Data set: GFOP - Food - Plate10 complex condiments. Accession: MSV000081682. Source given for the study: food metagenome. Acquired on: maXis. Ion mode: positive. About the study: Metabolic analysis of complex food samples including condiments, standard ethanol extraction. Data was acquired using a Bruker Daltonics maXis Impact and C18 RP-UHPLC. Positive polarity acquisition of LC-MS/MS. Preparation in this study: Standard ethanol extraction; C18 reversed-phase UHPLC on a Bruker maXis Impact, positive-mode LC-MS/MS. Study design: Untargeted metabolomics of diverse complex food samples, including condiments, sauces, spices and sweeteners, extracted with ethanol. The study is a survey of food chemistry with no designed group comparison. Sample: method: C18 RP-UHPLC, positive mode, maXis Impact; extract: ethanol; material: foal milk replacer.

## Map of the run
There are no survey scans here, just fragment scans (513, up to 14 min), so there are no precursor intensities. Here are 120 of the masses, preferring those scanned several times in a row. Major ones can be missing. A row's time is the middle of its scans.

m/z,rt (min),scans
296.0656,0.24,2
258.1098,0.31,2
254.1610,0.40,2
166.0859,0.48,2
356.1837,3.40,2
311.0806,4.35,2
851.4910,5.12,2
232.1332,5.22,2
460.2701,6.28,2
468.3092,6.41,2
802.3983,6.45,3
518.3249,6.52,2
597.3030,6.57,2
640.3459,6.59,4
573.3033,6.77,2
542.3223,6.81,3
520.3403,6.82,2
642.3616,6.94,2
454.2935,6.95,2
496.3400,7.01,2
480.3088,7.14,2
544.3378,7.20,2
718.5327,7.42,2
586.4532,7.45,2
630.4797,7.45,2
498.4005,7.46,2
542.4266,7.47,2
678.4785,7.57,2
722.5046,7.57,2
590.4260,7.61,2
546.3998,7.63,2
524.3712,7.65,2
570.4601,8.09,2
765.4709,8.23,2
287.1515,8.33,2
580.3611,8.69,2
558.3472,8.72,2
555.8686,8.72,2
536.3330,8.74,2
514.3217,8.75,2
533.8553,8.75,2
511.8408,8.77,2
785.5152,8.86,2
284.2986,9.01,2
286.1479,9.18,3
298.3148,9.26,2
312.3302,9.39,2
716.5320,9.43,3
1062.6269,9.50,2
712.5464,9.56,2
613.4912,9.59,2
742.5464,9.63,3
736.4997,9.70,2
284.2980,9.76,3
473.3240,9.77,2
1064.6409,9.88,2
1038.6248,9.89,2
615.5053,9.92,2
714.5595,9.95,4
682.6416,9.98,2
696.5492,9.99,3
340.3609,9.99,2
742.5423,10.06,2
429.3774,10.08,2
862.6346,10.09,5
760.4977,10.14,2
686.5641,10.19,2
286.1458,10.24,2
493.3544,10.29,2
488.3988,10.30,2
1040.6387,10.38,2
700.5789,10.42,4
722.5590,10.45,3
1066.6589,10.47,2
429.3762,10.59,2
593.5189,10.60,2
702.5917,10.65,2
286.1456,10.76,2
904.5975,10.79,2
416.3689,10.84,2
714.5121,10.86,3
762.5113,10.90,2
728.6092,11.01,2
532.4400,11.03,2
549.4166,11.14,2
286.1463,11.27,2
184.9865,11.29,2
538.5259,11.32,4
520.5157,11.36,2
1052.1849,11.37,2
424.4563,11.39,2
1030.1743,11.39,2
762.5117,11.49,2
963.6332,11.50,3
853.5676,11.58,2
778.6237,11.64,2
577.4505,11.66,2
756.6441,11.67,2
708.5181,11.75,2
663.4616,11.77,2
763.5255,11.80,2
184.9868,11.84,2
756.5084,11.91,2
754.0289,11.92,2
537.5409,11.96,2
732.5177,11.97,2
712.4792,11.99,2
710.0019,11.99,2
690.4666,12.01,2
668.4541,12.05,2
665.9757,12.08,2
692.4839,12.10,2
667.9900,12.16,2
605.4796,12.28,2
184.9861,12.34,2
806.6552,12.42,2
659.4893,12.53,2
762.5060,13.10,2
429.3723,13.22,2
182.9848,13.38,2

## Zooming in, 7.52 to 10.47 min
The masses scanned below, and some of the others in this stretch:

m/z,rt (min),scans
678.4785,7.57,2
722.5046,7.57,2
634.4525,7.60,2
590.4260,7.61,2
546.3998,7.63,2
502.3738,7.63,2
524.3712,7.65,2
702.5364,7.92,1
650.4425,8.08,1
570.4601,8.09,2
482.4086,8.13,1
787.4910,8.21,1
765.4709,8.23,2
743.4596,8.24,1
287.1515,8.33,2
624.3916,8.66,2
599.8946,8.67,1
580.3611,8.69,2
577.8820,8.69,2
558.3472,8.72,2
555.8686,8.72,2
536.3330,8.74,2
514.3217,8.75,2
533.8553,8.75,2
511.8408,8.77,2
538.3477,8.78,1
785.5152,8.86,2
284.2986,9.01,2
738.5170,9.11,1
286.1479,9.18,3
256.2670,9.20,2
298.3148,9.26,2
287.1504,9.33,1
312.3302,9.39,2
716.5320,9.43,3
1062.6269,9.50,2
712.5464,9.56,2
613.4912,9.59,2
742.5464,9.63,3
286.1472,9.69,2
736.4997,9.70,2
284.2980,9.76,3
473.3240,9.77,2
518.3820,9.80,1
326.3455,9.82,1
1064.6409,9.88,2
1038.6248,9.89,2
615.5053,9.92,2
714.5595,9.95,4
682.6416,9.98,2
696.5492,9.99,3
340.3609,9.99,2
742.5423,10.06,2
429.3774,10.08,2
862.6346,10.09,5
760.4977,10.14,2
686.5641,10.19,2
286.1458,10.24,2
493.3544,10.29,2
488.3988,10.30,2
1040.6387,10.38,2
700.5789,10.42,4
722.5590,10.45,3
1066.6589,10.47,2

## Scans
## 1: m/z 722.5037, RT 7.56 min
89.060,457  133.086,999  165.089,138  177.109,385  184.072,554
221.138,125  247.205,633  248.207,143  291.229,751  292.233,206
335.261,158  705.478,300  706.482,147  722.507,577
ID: Level 4: C37H68O12 | [M+NH4]+.
Peak formulas, by exact mass: 89.060 C4H9O2+; 133.086 C6H13O3+; 221.138 C10H21O5+; 247.205 C17H27O+; 291.229 C19H31O2+; 705.478 C37H69O12+ (NH3 lost); 722.507 C37H72NO12+ (precursor)

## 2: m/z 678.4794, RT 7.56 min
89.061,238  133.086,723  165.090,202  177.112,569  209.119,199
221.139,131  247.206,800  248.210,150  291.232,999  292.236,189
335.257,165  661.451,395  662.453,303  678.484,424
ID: Best ion formula, uncertain: C35H68NO11+. Confidence 0.78.
Peak formulas, by exact mass: 89.061 C4H9O2+; 133.086 C6H13O3+; 165.090 C10H13O2+; 177.112 C8H17O4+; 221.139 C10H21O5+; 247.206 C17H27O+; 291.232 C19H31O2+; 335.257 C21H35O3+; 661.451 C35H65O11+ (NH3 lost); 662.453 C34H64NO11+ (CH4 lost); 678.484 C35H68NO11+ (precursor)

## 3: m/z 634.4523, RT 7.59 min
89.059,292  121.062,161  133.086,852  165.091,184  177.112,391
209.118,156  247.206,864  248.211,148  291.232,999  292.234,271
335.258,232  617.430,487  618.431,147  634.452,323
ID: C33H60O10, [M+NH4]+: Nonoxynol-9 or an isomer (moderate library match). CCCCCCCCCc1ccc(OCCOCCOCCOCCOCCOCCOCCOCCOCCO)cc1.
Peak formulas, by exact mass: 89.059 C4H9O2+; 133.086 C6H13O3+; 165.091 C10H13O2+; 177.112 C8H17O4+; 209.118 C12H17O3+; 247.206 C17H27O+; 291.232 C19H31O2+; 335.258 C21H35O3+; 617.430 C33H61O10+ (NH3 lost); 634.452 C33H64NO10+ (precursor)

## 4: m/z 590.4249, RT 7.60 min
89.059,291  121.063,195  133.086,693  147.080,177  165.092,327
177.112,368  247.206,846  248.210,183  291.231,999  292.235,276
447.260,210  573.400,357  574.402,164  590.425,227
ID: [M+NH4]+ of C31H56O9; a weak lead is CCCCCCCCCc1ccc(OCCOCCOCCOCCOCCOCCOCCOCCO)cc1 or something close to it. Confidence 0.52. Class: Benzene and substituted derivatives.
Peak formulas, by exact mass: 147.080 C10H11O+; 165.092 C10H13O2+; 247.206 C17H27O+; 291.231 C19H31O2+; 447.260 C22H39O9+ (C9H21N lost); 573.400 C31H57O9+ (NH3 lost); 590.425 C31H60NO9+ (precursor)
Chance of each structure for C31H56O9 [M+NH4]+: CCCCCCC(C)(C)c1ccc(OCCOCCOCCOCCOCCOCCOCCOCCO)cc1: 0.19; CCCCCCCCCc1ccc(OCCOCCOCCOCCOCCOCCOCCOCCO)cc1: 0.19; not listed: 0.62

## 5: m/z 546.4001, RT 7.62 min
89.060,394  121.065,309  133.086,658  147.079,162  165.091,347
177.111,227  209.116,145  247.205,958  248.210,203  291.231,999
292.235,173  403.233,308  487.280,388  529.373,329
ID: The ion is C29H56NO8+. Confidence 1.00.
Peak formulas, by exact mass: 121.065 C8H9O+; 147.079 C10H11O+; 165.091 C10H13O2+; 209.116 C12H17O3+; 247.205 C17H27O+; 291.231 C19H31O2+; 403.233 C20H35O8+ (C9H21N lost); 529.373 C29H53O8+ (NH3 lost)

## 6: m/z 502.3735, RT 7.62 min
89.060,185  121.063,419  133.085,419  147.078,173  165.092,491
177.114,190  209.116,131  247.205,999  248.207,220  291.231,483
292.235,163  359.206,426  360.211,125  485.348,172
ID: [M+NH4]+ of C27H48O7; a weak lead is CCCCCCCCCc1ccc(OCCOCCOCCOCCOCCOCCO)cc1 or something close to it. Confidence 0.51. Class: Benzene and substituted derivatives.
Peak formulas, by exact mass: 165.092 C10H13O2+; 209.116 C12H17O3+; 247.205 C17H27O+; 359.206 C18H31O7+ (C9H21N lost); 485.348 C27H49O7+ (NH3 lost)
Chance of each structure for C27H48O7 [M+NH4]+: CCCCCCCCCc1ccc(OCCOCCOCCOCCOCCOCCO)cc1: 0.37; CCCCCCC(C)(C)c1ccc(OCCOCCOCCOCCOCCOCCO)cc1: 0.29; CCC(C)CCC(CC)c1ccc(OCCOCCOCCOCCOCCOCCO)cc1: 0.04; not listed: 0.30

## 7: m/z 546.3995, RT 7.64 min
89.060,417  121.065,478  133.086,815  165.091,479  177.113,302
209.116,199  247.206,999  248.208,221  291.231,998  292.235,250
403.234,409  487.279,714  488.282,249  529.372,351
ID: [M+NH4]+ of C29H52O8; a weak lead is CCCCCCCCCc1ccc(OCCOCCOCCOCCOCCOCCOCCO)cc1 or something close to it. Confidence 0.50.
Peak formulas, by exact mass: 121.065 C8H9O+; 165.091 C10H13O2+; 209.116 C12H17O3+; 247.206 C17H27O+; 291.231 C19H31O2+; 403.234 C20H35O8+ (C9H21N lost); 529.372 C29H53O8+ (NH3 lost)
Chance of each structure for C29H52O8 [M+NH4]+: CCCCCCCCCc1ccc(OCCOCCOCCOCCOCCOCCOCCO)cc1: 0.21; CCCCCCC(C)(C)c1ccc(OCCOCCOCCOCCOCCOCCOCCO)cc1: 0.17; not listed: 0.62

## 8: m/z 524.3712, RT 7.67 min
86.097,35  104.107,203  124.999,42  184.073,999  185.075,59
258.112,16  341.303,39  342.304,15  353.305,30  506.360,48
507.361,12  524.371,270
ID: [M+H]+ of LPC 18:0, C26H54NO7P (rule-based lipid annotation).
Peak formulas, by exact mass: 104.107 C5H14NO+; 124.999 C2H6O4P+; 184.073 C5H15NO4P+; 506.360 C26H53NO6P+ (H2O lost); 524.371 C26H55NO7P+ (precursor)

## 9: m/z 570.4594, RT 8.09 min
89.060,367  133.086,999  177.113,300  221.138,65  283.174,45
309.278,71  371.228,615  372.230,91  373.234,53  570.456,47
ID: Likely formula C29H60O9 ([M+NH4]+, ion C29H64NO9+). Confidence 0.94.
Peak formulas, by exact mass: 89.060 C4H9O2+; 133.086 C6H13O3+; 177.113 C8H17O4+; 221.138 C10H21O5+; 283.174 C12H27O7+; 309.278 C20H37O2+; 371.228 C16H35O9+ (C13H29N lost); 570.456 C29H64NO9+ (precursor)
Chance of each structure for C29H60O9 [M+NH4]+: CCCCCCCCCCCC(C)OCCOCCOCCOCCOCCOCCOCCOCCO: 0.26; CCCCCCCCCCCCCOCCOCCOCCOCCOCCOCCOCCOCCO: 0.14; CCCCCCCCCCC(CC)OCCOCCOCCOCCOCCOCCOCCOCCO (in silico): 0.04; CCCCCCC(CCCCCC)OCCOCCOCCOCCOCCOCCOCCOCCO (in silico): 0.03; not listed: 0.53

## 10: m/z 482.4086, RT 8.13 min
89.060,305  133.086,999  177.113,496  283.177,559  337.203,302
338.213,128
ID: Likely formula C25H52O7 ([M+NH4]+, ion C25H56NO7+). Confidence 0.86.
Peak formulas, by exact mass: 283.177 C12H27O7+ (C13H29N lost)
Chance of each structure for C25H52O7 [M+NH4]+: CCCCCCCCCCCCCOCCOCCOCCOCCOCCOCCO: 0.24; CCCCCCCCCCCC(C)OCCOCCOCCOCCOCCOCCO (in silico): 0.08; not listed: 0.68

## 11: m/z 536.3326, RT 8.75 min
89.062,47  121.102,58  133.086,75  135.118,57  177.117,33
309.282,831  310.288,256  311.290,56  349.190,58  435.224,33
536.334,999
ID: Fragments with one fitting formula: 135.118 C10H15+, 121.102 C9H13+.

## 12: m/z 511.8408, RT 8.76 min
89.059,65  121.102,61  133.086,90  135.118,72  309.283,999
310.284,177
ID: Fragments with one fitting formula: 135.118 C10H15+, 121.102 C9H13+, 89.059 C4H9O2+.

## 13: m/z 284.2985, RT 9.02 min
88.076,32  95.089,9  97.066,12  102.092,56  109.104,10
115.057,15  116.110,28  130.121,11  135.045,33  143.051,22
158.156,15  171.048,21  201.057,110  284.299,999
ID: No confident match or formula.

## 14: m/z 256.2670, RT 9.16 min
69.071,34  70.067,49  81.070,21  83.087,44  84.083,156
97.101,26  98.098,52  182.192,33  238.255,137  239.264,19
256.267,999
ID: Fragments with one fitting formula: 69.071 C5H9+.

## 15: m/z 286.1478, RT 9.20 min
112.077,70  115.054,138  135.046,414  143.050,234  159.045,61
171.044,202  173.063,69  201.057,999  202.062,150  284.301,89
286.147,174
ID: Candidate ion formulas, none certain: C14H24NO3S+, score 0.58. The first would be C14H23NO3S as [M+H]+. Assuming C14H24NO3S+: fragment formulas: 201.057 C9H13O3S+, 173.063 C8H13O2S+, 143.050 C10H7O+, 135.046 C5H11O2S+, 115.054 C9H7+, 112.077 C6H10NO+.

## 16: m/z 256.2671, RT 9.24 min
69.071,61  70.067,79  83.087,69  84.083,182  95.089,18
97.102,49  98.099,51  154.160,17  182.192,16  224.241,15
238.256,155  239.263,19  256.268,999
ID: Precursor loses H2O to 238.256. Fragments with one fitting formula: 154.160 C10H20N+.

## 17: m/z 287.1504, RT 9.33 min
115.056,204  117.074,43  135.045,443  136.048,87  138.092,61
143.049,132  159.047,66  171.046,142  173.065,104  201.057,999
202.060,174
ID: Candidate ion formulas, none certain: C15H19N4O2+, score 0.09.

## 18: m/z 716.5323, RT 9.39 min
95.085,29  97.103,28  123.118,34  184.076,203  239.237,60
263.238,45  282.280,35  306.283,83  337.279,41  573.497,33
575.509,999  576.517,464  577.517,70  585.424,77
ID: Precursor loses C2H8NO4P to 575.509. Candidate ion formulas, none certain: C39H74NO10+, score 0.32.

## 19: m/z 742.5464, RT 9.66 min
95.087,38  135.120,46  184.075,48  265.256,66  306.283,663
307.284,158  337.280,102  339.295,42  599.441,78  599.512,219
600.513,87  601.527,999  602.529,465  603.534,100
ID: The ion is C41H77NO8P+.

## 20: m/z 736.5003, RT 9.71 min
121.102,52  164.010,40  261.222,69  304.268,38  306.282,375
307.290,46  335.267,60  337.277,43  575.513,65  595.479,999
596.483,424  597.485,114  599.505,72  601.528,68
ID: Precursor loses C2H8NO4P to 595.479. Fragments with one fitting formula: 121.102 C9H13+.

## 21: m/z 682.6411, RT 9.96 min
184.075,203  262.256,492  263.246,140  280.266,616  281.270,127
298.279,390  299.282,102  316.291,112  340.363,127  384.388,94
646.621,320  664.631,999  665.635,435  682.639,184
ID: Precursor loses H2O to 664.631, 2 H2O to 646.621.

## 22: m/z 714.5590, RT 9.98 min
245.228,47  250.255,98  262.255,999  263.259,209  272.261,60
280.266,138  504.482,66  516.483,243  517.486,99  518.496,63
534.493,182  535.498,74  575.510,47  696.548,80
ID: Formula only (level 4): C39H68FN9O2, [M+H]+.
Peak formulas, by exact mass: 262.255 C15H33FNO+; 696.548 C39H67FN9O+ (H2O lost)

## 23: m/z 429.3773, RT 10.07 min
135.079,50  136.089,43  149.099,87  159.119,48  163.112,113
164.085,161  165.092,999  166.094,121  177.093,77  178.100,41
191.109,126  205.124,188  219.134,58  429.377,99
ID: Candidate ion formulas, none certain: C26H53O2S+, score 0.09.

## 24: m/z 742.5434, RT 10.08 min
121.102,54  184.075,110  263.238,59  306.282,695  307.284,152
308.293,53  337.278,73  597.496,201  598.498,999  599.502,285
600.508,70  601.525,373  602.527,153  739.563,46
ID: The ion is C41H77NO8P+. A better scan would help confirm this. Confidence 0.92.
Peak formulas, by exact mass: 121.102 C9H13+; 263.238 C18H31O+; 306.282 C20H36NO+; 308.293 C20H38NO+; 598.498 C35H69NO4P+ (C6H8O4 lost)

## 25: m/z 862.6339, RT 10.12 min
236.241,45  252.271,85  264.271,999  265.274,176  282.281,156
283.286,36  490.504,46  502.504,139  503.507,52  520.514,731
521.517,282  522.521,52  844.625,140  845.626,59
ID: A weak lead: Hex2Cer 34:1;O2, C46H87NO13, [M+H]+. Confidence 0.62.
Peak formulas, by exact mass: 252.271 C17H34N+; 264.271 C18H34N+; 282.281 C18H36NO+

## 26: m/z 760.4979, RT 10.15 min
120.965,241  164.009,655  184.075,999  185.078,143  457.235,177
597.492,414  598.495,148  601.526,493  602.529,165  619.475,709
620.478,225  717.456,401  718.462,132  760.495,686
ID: The ion is C41H72NNaO8P+. Confidence 0.98. Class: Glycerophospholipids.
Peak formulas, by exact mass: 184.075 C12H10NO+; 597.492 C39H65O4+ (C2H7NNaO4P lost); 760.495 C41H72NNaO8P+ (precursor)

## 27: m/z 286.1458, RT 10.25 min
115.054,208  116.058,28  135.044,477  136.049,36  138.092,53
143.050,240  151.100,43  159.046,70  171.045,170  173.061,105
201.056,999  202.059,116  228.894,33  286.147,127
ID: Level 2: Piperine | C17H19NO3 | [M+H]+ | O=C(C=CC=Cc1ccc2c(c1)OCO2)N1CCCCC1.
Peak formulas, by exact mass: 115.054 C9H7+ (C8H13NO3 lost); 135.044 C8H7O2+ (C9H13NO lost); 143.050 C10H7O+ (C7H13NO2 lost); 171.045 C11H7O2+ (C6H13NO lost); 173.061 C11H9O2+ from *C=CC=Cc1ccc2c(c1)OCO2; 201.056 C12H9O3+ from *C(=O)C=CC=Cc1ccc2c(c1)OCO2; 286.147 C17H20NO3+ (precursor)

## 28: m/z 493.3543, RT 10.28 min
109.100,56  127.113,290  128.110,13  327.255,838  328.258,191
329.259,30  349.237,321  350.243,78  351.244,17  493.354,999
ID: Best ion formula, uncertain: C27H50NaO6+.
Peak formulas, by exact mass: 127.113 C8H15O+; 327.255 C19H35O4+ (C8H15NaO2 lost); 349.237 C19H34NaO4+ (C8H16O2 lost); 493.354 C27H50NaO6+ (precursor)

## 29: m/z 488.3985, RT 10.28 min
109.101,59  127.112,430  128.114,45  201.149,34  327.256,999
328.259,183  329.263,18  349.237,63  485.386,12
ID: Best ion formula, uncertain: C27H54NO6+.

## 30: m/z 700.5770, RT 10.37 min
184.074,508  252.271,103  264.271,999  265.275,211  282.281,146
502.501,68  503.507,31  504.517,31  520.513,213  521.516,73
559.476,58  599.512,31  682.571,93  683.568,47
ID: [M+H]+ of C40H77NO8. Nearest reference: HexCer 18:1;O2/16:0; the fit is partial. Double-bond positions are not determined.
Peak formulas, by exact mass: 264.271 C18H34N+; 282.281 C18H36NO+; 504.517 C34H66NO+ (C6H12O7 lost)

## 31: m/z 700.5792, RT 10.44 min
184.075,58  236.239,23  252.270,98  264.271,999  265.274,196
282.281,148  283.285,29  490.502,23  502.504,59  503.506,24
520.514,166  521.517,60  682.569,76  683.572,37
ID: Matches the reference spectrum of HexCer 18:1;O2/16:0: C40H77NO8, ion [M+H]+. Double-bond positions are not determined.
Peak formulas, by exact mass: 252.270 C17H34N+; 264.271 C18H34N+; 282.281 C18H36NO+; 490.502 C33H64NO+

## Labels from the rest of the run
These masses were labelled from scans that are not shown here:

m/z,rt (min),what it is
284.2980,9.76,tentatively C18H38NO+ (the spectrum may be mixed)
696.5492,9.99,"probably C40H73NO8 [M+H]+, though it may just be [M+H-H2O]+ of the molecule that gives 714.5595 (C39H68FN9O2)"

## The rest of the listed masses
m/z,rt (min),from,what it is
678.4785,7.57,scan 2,"tentatively C35H68NO11+, in a PEG-type series, so probably a contaminant"
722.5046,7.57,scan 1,"probably C37H68O12 [M+NH4]+, in a PEG-type series, so probably a contaminant"
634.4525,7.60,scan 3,"tentatively Nonoxynol-9 or an isomer, C33H60O10 [M+NH4]+, usually a lab contaminant"
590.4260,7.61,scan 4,"tentatively CCCCCCCCCc1ccc(OCCOCCOCCOCCOCCOCCOCCOCCO)cc1 or an isomer, C31H56O9 [M+NH4]+, usually a lab contaminant"
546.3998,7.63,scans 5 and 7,"tentatively CCCCCCCCCc1ccc(OCCOCCOCCOCCOCCOCCOCCO)cc1 or an isomer, C29H52O8 [M+NH4]+, usually a lab contaminant"
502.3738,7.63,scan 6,"tentatively CCCCCCCCCc1ccc(OCCOCCOCCOCCOCCOCCO)cc1 or an isomer, C27H48O7 [M+NH4]+, usually a lab contaminant"
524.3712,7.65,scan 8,"LPC 18:0, C26H54NO7P [M+H]+"
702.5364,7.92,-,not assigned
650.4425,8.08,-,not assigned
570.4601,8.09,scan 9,probably C29H60O9 [M+NH4]+
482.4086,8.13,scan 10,probably C25H52O7 [M+NH4]+
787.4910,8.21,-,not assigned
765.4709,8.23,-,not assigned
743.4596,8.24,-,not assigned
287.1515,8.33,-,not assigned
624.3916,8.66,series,"likely an ethoxylated polymer, in a series with steps of C2H4O"
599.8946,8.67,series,"likely an ethoxylated polymer, in a series with steps of C2H4O"
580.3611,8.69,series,"likely an ethoxylated polymer, in a series with steps of C2H4O"
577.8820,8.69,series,"likely an ethoxylated polymer, in a series with steps of C2H4O"
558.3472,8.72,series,"likely an ethoxylated polymer, in a series with steps of C2H4O"
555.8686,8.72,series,"likely an ethoxylated polymer, in a series with steps of C2H4O"
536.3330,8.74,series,"likely an ethoxylated polymer, in a series with steps of C2H4O"
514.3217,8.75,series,"likely an ethoxylated polymer, in a series with steps of C2H4O"
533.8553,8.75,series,"likely an ethoxylated polymer, in a series with steps of C2H4O"
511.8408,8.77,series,"likely an ethoxylated polymer, in a series with steps of C2H4O"
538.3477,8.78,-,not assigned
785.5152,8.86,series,"likely an ethoxylated polymer, in a series with steps of C2H4O"
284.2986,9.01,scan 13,not assigned
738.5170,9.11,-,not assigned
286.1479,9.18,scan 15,not assigned
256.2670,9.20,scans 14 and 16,not assigned
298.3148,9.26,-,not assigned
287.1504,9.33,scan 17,not assigned
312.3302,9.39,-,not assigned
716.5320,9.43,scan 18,not assigned
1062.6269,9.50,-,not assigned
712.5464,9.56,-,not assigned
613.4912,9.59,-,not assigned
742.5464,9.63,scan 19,probably C41H77NO8P+
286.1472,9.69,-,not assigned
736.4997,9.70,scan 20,not assigned
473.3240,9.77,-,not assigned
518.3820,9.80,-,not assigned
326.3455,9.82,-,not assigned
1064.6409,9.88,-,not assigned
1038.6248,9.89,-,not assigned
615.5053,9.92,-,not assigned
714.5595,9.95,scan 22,probably C39H68FN9O2 [M+H]+
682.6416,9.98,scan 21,not assigned
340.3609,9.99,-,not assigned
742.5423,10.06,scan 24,probably C41H77NO8P+
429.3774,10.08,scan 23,not assigned
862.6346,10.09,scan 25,"tentatively Hex2Cer 34:1;O2, C46H87NO13 [M+H]+"
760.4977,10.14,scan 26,C41H72NNaO8P+
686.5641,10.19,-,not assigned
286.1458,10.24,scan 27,"putatively Piperine, C17H19NO3 [M+H]+"
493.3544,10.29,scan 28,tentatively C27H50NaO6+
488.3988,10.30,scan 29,tentatively C27H54NO6+
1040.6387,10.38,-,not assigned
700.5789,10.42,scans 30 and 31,"putatively HexCer 18:1;O2/16:0, C40H77NO8 [M+H]+"
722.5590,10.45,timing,probably [M+Na]+ of the molecule that gives 700.5789 (putatively HexCer 18:1;O2/16:0)
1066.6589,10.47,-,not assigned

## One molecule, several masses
- At 10.42 min, 2 masses probably come from one molecule, putatively HexCer 18:1;O2/16:0 (C40H77NO8): 700.5789 [M+H]+ and 722.5590 [M+Na]+.